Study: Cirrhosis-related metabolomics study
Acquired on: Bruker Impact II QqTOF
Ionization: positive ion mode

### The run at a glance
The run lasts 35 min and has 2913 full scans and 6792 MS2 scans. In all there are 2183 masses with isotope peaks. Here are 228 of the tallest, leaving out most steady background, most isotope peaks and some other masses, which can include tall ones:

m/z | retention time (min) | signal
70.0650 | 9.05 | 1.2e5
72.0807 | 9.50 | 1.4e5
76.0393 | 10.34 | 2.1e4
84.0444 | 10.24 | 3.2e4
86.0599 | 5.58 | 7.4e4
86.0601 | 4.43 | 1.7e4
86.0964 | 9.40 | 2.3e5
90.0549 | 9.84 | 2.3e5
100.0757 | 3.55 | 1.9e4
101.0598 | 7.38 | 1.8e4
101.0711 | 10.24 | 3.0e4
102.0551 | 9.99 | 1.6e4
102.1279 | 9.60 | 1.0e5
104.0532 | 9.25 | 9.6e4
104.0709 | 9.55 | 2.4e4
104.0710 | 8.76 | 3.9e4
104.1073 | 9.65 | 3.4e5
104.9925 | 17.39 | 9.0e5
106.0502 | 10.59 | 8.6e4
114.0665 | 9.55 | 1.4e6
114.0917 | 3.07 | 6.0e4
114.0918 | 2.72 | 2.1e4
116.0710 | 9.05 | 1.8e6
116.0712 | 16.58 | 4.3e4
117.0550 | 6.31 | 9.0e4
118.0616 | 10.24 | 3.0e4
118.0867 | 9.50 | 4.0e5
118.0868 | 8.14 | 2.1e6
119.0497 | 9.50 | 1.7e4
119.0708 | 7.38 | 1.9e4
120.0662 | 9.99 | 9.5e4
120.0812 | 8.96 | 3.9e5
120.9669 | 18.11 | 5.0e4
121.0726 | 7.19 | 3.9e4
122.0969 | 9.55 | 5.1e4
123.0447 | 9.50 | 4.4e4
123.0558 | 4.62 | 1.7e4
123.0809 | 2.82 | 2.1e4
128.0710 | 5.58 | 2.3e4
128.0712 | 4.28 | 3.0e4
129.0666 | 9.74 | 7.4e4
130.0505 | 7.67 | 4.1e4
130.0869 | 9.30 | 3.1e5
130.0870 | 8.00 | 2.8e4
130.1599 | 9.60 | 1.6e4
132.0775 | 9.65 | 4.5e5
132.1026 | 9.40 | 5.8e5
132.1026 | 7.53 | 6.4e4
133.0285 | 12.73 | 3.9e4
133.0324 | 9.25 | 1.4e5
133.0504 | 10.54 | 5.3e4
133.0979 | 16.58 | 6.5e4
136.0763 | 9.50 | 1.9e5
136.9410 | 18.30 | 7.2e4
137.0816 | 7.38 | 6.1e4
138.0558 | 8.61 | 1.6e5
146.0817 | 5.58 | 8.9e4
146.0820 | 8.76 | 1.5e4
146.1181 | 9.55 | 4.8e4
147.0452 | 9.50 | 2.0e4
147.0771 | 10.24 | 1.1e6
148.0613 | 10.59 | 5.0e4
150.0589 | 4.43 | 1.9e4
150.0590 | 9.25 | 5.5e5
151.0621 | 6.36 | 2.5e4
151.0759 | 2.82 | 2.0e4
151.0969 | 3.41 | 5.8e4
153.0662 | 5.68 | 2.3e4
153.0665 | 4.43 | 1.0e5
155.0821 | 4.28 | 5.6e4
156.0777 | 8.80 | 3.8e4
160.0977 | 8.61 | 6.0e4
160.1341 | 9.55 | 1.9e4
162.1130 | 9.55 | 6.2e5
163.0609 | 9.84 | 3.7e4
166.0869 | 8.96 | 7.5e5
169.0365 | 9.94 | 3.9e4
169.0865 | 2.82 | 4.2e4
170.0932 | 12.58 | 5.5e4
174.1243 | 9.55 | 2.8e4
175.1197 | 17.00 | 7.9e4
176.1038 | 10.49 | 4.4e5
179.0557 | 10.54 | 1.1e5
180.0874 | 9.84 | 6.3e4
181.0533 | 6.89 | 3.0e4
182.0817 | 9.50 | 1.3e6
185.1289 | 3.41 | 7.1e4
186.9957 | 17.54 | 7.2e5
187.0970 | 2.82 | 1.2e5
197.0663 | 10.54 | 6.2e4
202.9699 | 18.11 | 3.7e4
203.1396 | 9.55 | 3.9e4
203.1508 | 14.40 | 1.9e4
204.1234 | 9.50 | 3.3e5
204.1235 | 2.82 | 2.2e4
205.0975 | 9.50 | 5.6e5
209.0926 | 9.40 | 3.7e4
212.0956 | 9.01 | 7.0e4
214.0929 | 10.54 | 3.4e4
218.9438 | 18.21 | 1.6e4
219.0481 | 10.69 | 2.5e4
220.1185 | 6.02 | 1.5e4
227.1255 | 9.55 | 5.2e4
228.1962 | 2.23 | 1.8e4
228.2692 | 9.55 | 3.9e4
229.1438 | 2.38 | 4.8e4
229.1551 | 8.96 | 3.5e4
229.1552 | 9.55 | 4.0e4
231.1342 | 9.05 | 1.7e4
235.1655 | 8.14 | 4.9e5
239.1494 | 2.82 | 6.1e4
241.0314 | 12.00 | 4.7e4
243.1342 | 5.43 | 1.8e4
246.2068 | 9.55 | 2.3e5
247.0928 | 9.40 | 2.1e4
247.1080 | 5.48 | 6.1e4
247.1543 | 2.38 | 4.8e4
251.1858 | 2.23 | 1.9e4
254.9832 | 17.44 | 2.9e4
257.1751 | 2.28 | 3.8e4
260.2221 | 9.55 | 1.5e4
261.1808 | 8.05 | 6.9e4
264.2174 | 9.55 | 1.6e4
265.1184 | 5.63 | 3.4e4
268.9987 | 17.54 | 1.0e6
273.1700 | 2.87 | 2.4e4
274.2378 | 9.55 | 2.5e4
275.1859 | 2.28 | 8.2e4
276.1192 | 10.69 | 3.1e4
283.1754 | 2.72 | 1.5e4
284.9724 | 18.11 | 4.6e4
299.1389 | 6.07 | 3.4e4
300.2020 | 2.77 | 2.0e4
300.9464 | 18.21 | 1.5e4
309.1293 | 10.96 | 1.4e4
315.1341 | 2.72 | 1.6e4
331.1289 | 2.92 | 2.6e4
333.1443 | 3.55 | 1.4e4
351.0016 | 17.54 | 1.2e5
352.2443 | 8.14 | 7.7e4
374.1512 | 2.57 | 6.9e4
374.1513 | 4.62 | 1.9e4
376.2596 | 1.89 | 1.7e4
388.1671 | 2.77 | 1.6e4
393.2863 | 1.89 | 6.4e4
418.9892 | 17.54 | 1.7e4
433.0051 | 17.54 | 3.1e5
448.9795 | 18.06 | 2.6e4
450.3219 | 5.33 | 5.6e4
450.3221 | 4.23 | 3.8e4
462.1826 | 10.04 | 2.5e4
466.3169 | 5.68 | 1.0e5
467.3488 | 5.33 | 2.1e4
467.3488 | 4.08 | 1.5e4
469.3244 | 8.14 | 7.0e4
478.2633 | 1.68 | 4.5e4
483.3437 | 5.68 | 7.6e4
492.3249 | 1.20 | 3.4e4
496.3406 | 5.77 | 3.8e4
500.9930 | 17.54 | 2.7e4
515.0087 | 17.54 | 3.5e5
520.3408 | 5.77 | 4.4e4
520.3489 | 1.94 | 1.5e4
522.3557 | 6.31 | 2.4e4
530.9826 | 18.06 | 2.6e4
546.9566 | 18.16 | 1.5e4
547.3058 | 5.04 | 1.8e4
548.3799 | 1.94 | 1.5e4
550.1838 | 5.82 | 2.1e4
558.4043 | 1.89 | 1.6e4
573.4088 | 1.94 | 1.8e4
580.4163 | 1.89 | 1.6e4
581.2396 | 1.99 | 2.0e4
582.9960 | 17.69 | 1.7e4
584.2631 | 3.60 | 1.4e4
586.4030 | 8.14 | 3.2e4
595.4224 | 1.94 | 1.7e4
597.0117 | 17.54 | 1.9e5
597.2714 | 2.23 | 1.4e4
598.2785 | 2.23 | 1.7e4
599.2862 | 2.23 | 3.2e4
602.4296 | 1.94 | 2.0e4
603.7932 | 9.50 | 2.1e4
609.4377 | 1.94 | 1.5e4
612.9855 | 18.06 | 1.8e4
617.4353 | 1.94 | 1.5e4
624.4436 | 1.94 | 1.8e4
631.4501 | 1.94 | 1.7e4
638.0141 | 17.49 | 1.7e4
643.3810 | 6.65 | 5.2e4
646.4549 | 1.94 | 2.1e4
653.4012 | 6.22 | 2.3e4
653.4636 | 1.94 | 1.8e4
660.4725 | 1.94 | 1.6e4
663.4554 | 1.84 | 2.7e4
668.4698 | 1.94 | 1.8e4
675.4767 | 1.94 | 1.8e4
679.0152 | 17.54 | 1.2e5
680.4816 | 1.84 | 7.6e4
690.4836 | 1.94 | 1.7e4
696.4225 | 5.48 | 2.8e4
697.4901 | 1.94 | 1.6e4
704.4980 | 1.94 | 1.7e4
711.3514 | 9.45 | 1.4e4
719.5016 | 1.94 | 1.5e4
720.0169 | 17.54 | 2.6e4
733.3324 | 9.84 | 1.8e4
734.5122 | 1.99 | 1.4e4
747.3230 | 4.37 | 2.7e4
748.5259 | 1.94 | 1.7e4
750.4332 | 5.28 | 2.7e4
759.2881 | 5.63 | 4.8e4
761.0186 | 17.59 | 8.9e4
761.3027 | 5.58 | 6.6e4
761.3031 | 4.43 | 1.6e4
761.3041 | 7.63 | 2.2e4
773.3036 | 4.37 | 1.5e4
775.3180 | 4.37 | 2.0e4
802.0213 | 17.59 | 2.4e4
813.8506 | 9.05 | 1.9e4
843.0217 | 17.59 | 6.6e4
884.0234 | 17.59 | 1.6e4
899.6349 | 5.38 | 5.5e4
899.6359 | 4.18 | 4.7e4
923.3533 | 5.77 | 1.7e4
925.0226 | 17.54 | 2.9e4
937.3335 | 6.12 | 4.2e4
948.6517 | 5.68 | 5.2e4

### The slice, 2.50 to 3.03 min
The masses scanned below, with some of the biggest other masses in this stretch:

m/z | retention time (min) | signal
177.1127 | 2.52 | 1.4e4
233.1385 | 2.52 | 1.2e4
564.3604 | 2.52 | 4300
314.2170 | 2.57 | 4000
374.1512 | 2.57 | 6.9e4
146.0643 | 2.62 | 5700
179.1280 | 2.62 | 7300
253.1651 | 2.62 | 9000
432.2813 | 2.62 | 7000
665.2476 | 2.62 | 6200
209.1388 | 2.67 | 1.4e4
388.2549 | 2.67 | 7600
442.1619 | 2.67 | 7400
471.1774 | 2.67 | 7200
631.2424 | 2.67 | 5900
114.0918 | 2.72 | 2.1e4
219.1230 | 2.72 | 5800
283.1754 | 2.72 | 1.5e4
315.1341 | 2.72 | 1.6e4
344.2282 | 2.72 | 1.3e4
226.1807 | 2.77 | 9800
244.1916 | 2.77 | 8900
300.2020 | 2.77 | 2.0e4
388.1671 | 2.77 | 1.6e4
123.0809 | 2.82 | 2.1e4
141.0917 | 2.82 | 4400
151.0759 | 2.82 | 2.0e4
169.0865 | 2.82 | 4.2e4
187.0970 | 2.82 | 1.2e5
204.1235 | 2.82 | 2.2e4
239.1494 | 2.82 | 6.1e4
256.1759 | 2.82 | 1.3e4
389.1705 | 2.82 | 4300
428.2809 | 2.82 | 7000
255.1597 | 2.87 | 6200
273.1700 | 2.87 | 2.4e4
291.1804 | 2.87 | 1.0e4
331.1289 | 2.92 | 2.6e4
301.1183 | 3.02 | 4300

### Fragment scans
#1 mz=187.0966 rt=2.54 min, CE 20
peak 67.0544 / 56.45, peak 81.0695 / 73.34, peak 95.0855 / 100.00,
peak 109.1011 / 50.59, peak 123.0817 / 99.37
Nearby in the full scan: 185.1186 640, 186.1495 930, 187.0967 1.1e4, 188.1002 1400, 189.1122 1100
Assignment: Ion C9H15O4+, likely [M+H]+ of C9H14O4; structure open. (p = 0.98).
Peak formulas, by exact mass: 123.0817 = C8H11O+ (loss of CH2O2 + H2O) | 109.1011 = C8H13+ (loss of CH2O4) | 95.0855 = C7H11+ (loss of C2H4O4) | 81.0695 = C6H9+ (loss of C3H6O4) | 67.0544 = C5H7+ (loss of C4H8O4)

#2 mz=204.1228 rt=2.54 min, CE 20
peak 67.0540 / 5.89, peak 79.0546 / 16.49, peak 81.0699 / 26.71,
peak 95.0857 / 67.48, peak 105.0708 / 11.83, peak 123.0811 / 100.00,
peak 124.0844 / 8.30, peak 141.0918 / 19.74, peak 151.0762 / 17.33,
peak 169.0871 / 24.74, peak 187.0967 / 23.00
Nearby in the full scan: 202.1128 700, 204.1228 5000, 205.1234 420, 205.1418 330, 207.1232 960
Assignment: Comes out with scan 1, and the two masses fit one molecule, C9H14O4, as [M+H]+ there and [M+NH4]+ here. So this ion is probably C9H18NO4+.
Peak formulas, by exact mass: 187.0967 = C9H15O4+ (loss of NH3) | 169.0871 = C9H13O3+ (loss of H2O + NH3) | 151.0762 = C9H11O2+ (loss of 2 H2O + NH3) | 141.0918 = C8H13O2+ (loss of CH5NO2) | 123.0811 = C8H11O+ | 105.0708 = C8H9+ | 95.0857 = C7H11+ (loss of C2H7NO4) | 81.0699 = C6H9+ (loss of C3H9NO4) | 79.0546 = C6H7+ | 67.0540 = C5H7+ (loss of C4H11NO4)

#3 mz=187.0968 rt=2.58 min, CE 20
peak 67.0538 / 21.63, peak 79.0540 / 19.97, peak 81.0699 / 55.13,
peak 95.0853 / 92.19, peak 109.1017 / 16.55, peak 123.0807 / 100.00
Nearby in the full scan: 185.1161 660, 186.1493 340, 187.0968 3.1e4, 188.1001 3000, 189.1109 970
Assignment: The ion is C9H15O4+. (p = 1.00).
Peak formulas, by exact mass: 123.0807 = C8H11O+ (loss of CH2O2 + H2O) | 109.1017 = C8H13+ (loss of CH2O4) | 95.0853 = C7H11+ (loss of C2H4O4) | 81.0699 = C6H9+ (loss of C3H6O4) | 79.0540 = C6H7+ (loss of C3H8O4) | 67.0538 = C5H7+ (loss of C4H8O4)

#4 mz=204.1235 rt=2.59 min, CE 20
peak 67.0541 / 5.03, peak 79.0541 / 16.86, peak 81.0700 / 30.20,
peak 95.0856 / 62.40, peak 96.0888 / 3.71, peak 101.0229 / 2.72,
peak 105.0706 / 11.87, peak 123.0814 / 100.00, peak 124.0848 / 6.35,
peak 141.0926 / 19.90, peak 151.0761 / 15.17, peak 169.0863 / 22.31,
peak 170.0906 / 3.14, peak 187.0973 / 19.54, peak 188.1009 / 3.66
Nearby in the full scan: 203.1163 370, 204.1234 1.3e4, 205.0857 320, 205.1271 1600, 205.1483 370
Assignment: Appears at about the same time as scan 1, and together they fit one molecule, C9H14O4, as [M+H]+ there and [M+NH4]+ here. So this ion is probably C9H18NO4+.
Peak formulas, by exact mass: 187.0973 = C9H15O4+ (loss of NH3) | 169.0863 = C9H13O3+ (loss of H2O + NH3) | 151.0761 = C9H11O2+ (loss of 2 H2O + NH3) | 141.0926 = C8H13O2+ (loss of CH5NO2) | 123.0814 = C8H11O+ | 105.0706 = C8H9+ | 95.0856 = C7H11+ (loss of C2H7NO4) | 81.0700 = C6H9+ (loss of C3H9NO4) | 79.0541 = C6H7+ | 67.0541 = C5H7+ (loss of C4H11NO4)

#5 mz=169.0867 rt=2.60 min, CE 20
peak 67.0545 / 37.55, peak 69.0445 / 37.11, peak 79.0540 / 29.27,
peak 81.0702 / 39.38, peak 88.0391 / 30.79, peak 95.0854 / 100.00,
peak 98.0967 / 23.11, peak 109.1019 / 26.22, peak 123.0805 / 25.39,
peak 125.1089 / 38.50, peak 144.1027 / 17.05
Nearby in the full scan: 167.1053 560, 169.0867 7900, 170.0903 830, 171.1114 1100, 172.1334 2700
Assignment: Tentative composition C9H13O3+. (p = 0.70).
Peak formulas, by exact mass: 123.0805 = C8H11O+ (loss of CH2O2) | 95.0854 = C7H11+ (loss of C2H2O3) | 81.0702 = C6H9+ (loss of C3H4O3) | 79.0540 = C6H7+ (loss of C3H6O3) | 67.0545 = C5H7+ (loss of C4H6O3)

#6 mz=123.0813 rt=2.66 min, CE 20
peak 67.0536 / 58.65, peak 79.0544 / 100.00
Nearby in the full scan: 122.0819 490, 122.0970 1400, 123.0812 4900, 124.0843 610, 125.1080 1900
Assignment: Elutes with scan 1, which has this ion among its fragments, so it may be a piece broken off in the ion source. Going by this scan only: The ion is C8H11O+. (p = 0.99).
Peak formulas, by exact mass: 79.0544 = C6H7+ (loss of C2H4O) | 67.0536 = C5H7+ (loss of C3H4O)

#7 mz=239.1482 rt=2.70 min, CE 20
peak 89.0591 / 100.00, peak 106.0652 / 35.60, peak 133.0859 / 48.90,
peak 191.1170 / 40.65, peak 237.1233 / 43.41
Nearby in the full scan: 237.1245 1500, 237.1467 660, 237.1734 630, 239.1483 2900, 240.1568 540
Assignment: Tentatively pentaethylene glycol, OCCOCCOCCOCCOCCO (C10H22O6, [M+H]+). (p = 0.66).
Peak formulas, by exact mass: 133.0859 = C6H13O3+ (loss of C4H10O3) | 89.0591 = C4H9O2+ (loss of C6H14O4)
Possible structures for C10H22O6 [M+H]+ (probability): pentaethylene glycol, OCCOCCOCCOCCOCCO: 66% | none of these: 34%

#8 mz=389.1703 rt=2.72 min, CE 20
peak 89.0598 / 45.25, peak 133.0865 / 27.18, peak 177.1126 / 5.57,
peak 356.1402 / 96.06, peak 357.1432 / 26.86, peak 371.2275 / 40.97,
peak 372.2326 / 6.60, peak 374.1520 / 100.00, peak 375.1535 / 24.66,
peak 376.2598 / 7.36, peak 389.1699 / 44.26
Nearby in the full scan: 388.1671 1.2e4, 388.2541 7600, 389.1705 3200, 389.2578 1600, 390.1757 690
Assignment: Fragments with one fitting formula: 89.0598 C4H9O2+. Commonly read as 89.0598 (polyethylene glycol unit), though other structures fit. Formula candidates: C20H25N2O6+ 0.35.

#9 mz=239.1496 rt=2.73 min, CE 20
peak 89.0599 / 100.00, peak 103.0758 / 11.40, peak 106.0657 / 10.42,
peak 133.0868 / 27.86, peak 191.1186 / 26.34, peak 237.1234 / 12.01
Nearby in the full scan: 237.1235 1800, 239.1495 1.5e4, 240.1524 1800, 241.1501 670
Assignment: [M+H]+ of C10H22O6; a weak lead is pentaethylene glycol, OCCOCCOCCOCCOCCO or something close to it. (p = 0.59).
Peak formulas, by exact mass: 133.0868 = C6H13O3+ (loss of C4H10O3) | 103.0758 = C5H11O2+ (loss of C5H12O4) | 89.0599 = C4H9O2+ (loss of C6H14O4)
Possible structures for C10H22O6 [M+H]+ (probability): pentaethylene glycol, OCCOCCOCCOCCOCCO: 50% | none of these: 50%

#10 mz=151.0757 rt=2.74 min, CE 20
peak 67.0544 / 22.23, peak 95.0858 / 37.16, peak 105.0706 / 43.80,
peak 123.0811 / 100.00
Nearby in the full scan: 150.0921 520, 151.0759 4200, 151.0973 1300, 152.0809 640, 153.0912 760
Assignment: Ion C9H11O2+, likely [M+H]+ of C9H10O2; structure open. (p = 0.71).
Peak formulas, by exact mass: 123.0811 = C8H11O+ (loss of CO) | 105.0706 = C8H9+ (loss of CH2O2) | 95.0858 = C7H11+ (loss of C2O2) | 67.0544 = C5H7+ (loss of C4H4O2)
Possible structures for C9H10O2 [M+H]+ (probability): 2-Ethyl-4-(2-furanyl)-2-propenal, CCC(C=O)=Cc1ccco1: 12% | 2-methyl-3-(3-methylfuran-2-yl)prop-2-enal, CC(C=O)=Cc1occc1C: 6% | none of these: 82%

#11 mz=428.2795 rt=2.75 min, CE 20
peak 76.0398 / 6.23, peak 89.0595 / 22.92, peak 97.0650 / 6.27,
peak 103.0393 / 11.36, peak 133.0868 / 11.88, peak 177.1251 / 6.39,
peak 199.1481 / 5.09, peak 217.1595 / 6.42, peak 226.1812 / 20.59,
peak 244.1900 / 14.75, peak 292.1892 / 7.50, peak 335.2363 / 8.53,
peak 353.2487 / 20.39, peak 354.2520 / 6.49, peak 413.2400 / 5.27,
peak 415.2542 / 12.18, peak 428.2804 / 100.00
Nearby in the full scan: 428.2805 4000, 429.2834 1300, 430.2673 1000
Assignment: Tentative composition C19H43NO7P+. The call may need more than this one scan. (p = 0.55).
Peak formulas, by exact mass: 428.2804 = precursor | 353.2487 = C17H38O5P+ (loss of C2H5NO2) | 335.2363 = C17H36O4P+ (loss of C2H7NO3) | 244.1900 = C13H26NO3+ | 226.1812 = C13H24NO2+ | 217.1595 = C15H21O+ | 199.1481 = C15H19+ | 133.0868 = C6H13O3+ | 103.0393 = C4H7O3+ | 97.0650 = C6H9O+ | 89.0595 = C4H9O2+

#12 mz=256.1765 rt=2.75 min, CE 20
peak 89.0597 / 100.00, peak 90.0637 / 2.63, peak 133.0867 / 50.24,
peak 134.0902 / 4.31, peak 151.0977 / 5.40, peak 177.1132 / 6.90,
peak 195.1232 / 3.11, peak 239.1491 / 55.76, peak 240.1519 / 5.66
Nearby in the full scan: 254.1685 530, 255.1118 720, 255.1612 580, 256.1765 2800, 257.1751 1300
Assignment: Appears at about the same time as scan 7, and the two masses fit one molecule, C10H22O6, as [M+H]+ there and [M+NH4]+ here. [M+NH4]+ of C10H22O6: pentaethylene glycol, OCCOCCOCCOCCOCCO. (p = 0.91). Class: Organooxygen compounds.
Peak formulas, by exact mass: 239.1491 = C10H23O6+ (loss of NH3) | 177.1132 = C8H17O4+ | 151.0977 = C6H15O4+ (loss of C4H11NO2) | 133.0867 = C6H13O3+ | 89.0597 = C4H9O2+
Possible structures for C10H22O6 [M+NH4]+ (probability): pentaethylene glycol, OCCOCCOCCOCCOCCO: 91% | none of these: 9%

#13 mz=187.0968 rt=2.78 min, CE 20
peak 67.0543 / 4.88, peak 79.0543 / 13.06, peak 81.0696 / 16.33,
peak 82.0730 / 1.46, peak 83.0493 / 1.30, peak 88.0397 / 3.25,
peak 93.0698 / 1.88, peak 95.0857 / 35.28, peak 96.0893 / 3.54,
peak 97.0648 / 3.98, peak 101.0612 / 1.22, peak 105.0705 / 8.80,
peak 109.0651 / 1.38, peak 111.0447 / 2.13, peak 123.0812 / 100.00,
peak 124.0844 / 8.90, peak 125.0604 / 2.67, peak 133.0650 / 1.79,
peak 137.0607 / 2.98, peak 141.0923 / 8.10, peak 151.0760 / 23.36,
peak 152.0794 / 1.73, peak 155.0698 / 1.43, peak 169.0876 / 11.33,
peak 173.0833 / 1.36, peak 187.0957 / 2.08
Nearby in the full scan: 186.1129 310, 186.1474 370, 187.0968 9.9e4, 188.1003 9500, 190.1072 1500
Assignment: The ion is C9H15O4+. (p = 1.00).
Peak formulas, by exact mass: 187.0957 = precursor | 169.0876 = C9H13O3+ (loss of H2O) | 151.0760 = C9H11O2+ (loss of 2 H2O) | 141.0923 = C8H13O2+ (loss of CH2O2) | 123.0812 = C8H11O+ (loss of CH2O2 + H2O) | 105.0705 = C8H9+ | 95.0857 = C7H11+ (loss of C2H4O4) | 81.0696 = C6H9+ (loss of C3H6O4) | 79.0543 = C6H7+ (loss of C3H8O4) | 67.0543 = C5H7+ (loss of C4H8O4)

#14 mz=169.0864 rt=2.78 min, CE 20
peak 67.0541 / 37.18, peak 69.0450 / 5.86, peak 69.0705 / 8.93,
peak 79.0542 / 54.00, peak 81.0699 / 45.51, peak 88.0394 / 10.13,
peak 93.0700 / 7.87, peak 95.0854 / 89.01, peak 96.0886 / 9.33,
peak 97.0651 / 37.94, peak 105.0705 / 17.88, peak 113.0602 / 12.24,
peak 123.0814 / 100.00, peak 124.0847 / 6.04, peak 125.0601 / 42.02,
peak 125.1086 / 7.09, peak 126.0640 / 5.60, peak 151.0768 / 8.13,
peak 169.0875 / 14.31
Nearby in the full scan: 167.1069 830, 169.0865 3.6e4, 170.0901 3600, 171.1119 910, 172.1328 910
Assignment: Elutes with scan 13, which has this ion among its fragments, so it may be a piece formed before the scan. From this scan alone: The ion is C9H13O3+. (p = 1.00).
Peak formulas, by exact mass: 169.0875 = precursor | 151.0768 = C9H11O2+ (loss of H2O) | 125.0601 = C7H9O2+ (loss of C2H4O) | 123.0814 = C8H11O+ (loss of CH2O2) | 113.0602 = C6H9O2+ (loss of C3H4O) | 105.0705 = C8H9+ (loss of CH2O2 + H2O) | 97.0651 = C6H9O+ (loss of C3H4O2) | 95.0854 = C7H11+ (loss of C2H2O3) | 93.0700 = C7H9+ (loss of C2H4O3) | 81.0699 = C6H9+ (loss of C3H4O3) | 79.0542 = C6H7+ (loss of C3H6O3) | 69.0705 = C5H9+ (loss of C4H4O3) | 67.0541 = C5H7+ (loss of C4H6O3)

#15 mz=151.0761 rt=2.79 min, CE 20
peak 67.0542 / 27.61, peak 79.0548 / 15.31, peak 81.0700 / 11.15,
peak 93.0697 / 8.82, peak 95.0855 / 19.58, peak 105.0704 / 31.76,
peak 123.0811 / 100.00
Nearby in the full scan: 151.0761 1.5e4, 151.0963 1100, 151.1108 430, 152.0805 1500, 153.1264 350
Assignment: Comes out with scan 13, which has this ion among its fragments, so it may be a piece broken off in the ion source. Without that clue: The ion is C9H11O2+. (p = 1.00).
Peak formulas, by exact mass: 123.0811 = C8H11O+ (loss of CO) | 105.0704 = C8H9+ (loss of CH2O2) | 95.0855 = C7H11+ (loss of C2O2) | 93.0697 = C7H9+ (loss of C2H2O2) | 81.0700 = C6H9+ (loss of C3H2O2) | 79.0548 = C6H7+ (loss of C3H4O2) | 67.0542 = C5H7+ (loss of C4H4O2)

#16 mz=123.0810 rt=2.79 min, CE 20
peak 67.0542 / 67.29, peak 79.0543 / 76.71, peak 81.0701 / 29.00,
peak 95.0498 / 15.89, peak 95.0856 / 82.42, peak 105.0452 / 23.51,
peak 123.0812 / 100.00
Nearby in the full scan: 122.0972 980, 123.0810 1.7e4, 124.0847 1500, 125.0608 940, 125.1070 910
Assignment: This mass peaks at the same time as that of scan 1, which has this ion among its fragments, so it may be a piece broken off in the ion source. Going by this scan only: The ion is C8H11O+. (p = 1.00).
Peak formulas, by exact mass: 123.0812 = precursor | 95.0856 = C7H11+ (loss of CO) | 95.0498 = C6H7O+ (loss of C2H4) | 81.0701 = C6H9+ (loss of C2H2O) | 79.0543 = C6H7+ (loss of C2H4O) | 67.0542 = C5H7+ (loss of C3H4O)

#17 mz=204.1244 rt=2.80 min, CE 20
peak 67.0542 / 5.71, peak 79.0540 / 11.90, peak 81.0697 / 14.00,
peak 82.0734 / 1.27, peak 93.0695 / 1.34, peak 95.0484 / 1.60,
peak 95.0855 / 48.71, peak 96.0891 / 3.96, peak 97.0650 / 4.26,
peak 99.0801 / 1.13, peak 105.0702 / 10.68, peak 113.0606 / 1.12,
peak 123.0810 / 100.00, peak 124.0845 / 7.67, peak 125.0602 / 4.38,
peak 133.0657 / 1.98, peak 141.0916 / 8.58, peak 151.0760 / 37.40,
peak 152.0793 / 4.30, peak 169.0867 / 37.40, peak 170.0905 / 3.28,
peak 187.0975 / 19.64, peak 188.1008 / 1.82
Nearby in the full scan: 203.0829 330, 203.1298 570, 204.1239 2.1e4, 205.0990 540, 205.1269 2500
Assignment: This mass peaks at the same time as that of scan 1, and together they fit one molecule, C9H14O4, as [M+H]+ there and [M+NH4]+ here. So this ion is probably C9H18NO4+.
Peak formulas, by exact mass: 187.0975 = C9H15O4+ (loss of NH3) | 169.0867 = C9H13O3+ (loss of H2O + NH3) | 151.0760 = C9H11O2+ (loss of 2 H2O + NH3) | 141.0916 = C8H13O2+ (loss of CH5NO2) | 125.0602 = C7H9O2+ | 123.0810 = C8H11O+ | 105.0702 = C8H9+ | 97.0650 = C6H9O+ (loss of C3H9NO3) | 95.0855 = C7H11+ (loss of C2H7NO4) | 81.0697 = C6H9+ (loss of C3H9NO4) | 79.0540 = C6H7+ | 67.0542 = C5H7+ (loss of C4H11NO4)

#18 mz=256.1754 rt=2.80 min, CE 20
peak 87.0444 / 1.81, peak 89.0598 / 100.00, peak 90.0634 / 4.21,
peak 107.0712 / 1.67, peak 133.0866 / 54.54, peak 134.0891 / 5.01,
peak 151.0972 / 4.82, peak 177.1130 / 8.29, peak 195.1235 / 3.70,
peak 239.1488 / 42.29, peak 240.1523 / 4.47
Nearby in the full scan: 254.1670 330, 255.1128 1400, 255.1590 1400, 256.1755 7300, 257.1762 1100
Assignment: Comes out with scan 7, and together they fit one molecule, C10H22O6, as [M+H]+ there and [M+NH4]+ here. [M+NH4]+ of C10H22O6: pentaethylene glycol, OCCOCCOCCOCCOCCO. (p = 0.91).
Peak formulas, by exact mass: 239.1488 = C10H23O6+ (loss of NH3) | 177.1130 = C8H17O4+ | 151.0972 = C6H15O4+ (loss of C4H11NO2) | 133.0866 = C6H13O3+ | 89.0598 = C4H9O2+
Possible structures for C10H22O6 [M+NH4]+ (probability): pentaethylene glycol, OCCOCCOCCOCCOCCO: 91% | none of these: 9%

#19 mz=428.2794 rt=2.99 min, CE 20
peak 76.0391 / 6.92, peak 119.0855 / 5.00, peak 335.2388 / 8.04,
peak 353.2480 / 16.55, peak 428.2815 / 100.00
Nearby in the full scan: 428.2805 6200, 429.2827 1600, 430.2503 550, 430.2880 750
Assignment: The ion is C26H38NO4+. (p = 0.90).
Peak formulas, by exact mass: 428.2815 = precursor | 353.2480 = C24H33O2+ (loss of C2H5NO2) | 335.2388 = C24H31O+ (loss of C2H7NO3) | 119.0855 = C9H11+ | 76.0391 = C2H6NO2+
Possible structures for C26H39NO5 [M+H-H2O]+ (probability): CC(CCC(=O)NCC(=O)O)C1CCC2C3C(O)CC4=CC(=O)CCC4(C)C3CCC12C: 11% | none of these: 89%

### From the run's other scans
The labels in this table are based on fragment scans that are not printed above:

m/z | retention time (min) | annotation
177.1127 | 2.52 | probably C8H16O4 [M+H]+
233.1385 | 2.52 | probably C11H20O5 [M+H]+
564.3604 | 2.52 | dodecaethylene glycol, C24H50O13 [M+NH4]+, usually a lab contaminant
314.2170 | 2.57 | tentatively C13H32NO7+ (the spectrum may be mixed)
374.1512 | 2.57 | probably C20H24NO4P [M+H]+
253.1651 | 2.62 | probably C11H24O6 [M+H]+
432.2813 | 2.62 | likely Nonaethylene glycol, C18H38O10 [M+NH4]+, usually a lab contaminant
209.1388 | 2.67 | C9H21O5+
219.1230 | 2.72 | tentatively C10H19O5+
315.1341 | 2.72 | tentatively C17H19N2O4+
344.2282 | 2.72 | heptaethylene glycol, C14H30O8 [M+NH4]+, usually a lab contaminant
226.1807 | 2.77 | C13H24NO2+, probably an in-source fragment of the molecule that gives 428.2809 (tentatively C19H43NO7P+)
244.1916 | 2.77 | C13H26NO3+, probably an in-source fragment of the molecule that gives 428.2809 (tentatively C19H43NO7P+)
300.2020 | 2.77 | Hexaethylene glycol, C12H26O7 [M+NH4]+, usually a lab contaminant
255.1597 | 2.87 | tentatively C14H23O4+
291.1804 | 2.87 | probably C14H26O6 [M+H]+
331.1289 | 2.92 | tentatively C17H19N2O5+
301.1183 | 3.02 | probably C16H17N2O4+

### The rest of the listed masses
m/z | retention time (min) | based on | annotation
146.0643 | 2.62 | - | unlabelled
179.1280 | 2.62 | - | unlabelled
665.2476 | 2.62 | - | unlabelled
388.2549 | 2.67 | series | probably an ethoxylated polymer, one of a series with steps of C2H4O
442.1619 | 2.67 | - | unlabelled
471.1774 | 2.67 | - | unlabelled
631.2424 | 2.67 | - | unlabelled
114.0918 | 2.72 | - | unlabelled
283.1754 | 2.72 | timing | probably [M+H]+ of the molecule that gives 300.2020 (Hexaethylene glycol), usually a lab contaminant
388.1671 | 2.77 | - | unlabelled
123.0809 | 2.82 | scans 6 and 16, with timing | C8H11O+, probably an in-source fragment of the molecule that gives 204.1235 (C9H14O4)
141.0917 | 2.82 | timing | probably an in-source fragment of the molecule that gives 204.1235 (C9H14O4)
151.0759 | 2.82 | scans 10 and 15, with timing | probably [M+H-2H2O]+ of the molecule that gives 204.1235 (C9H14O4)
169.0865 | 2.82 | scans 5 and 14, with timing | probably [M+H-H2O]+ of the molecule that gives 204.1235 (C9H14O4)
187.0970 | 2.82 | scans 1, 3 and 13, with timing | probably [M+H]+ of the molecule that gives 204.1235 (C9H14O4)
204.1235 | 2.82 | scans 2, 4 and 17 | probably C9H14O4 [M+NH4]+
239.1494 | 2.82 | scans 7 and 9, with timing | probably [M+H]+ of the molecule that gives 256.1759 (pentaethylene glycol), usually a lab contaminant
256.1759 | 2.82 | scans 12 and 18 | pentaethylene glycol, C10H22O6 [M+NH4]+, usually a lab contaminant
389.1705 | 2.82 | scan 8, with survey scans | probably an isotope peak of 388.1671
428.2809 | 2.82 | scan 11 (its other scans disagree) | tentatively C19H43NO7P+
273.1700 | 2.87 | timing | probably [M+H-H2O]+ of the molecule that gives 291.1804 (C14H26O6)

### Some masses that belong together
- At 2.77 min, 2 masses probably come from one molecule, Hexaethylene glycol (C12H26O7), usually a lab contaminant: 300.2020 [M+NH4]+ and 283.1754 [M+H]+.
- At 2.82 min, 2 masses probably come from one molecule, pentaethylene glycol (C10H22O6), usually a lab contaminant: 256.1759 [M+NH4]+ and 239.1494 [M+H]+.
- At 2.82 min, 6 masses probably come from one molecule, C9H14O4: 204.1235 [M+NH4]+, 187.0970 [M+H]+, 169.0865 [M+H-H2O]+, 151.0759 [M+H-2H2O]+, 123.0809 fragment and 141.0917 fragment.
- At 2.87 min, 2 masses probably come from one molecule, C14H26O6: 291.1804 [M+H]+ and 273.1700 [M+H-H2O]+.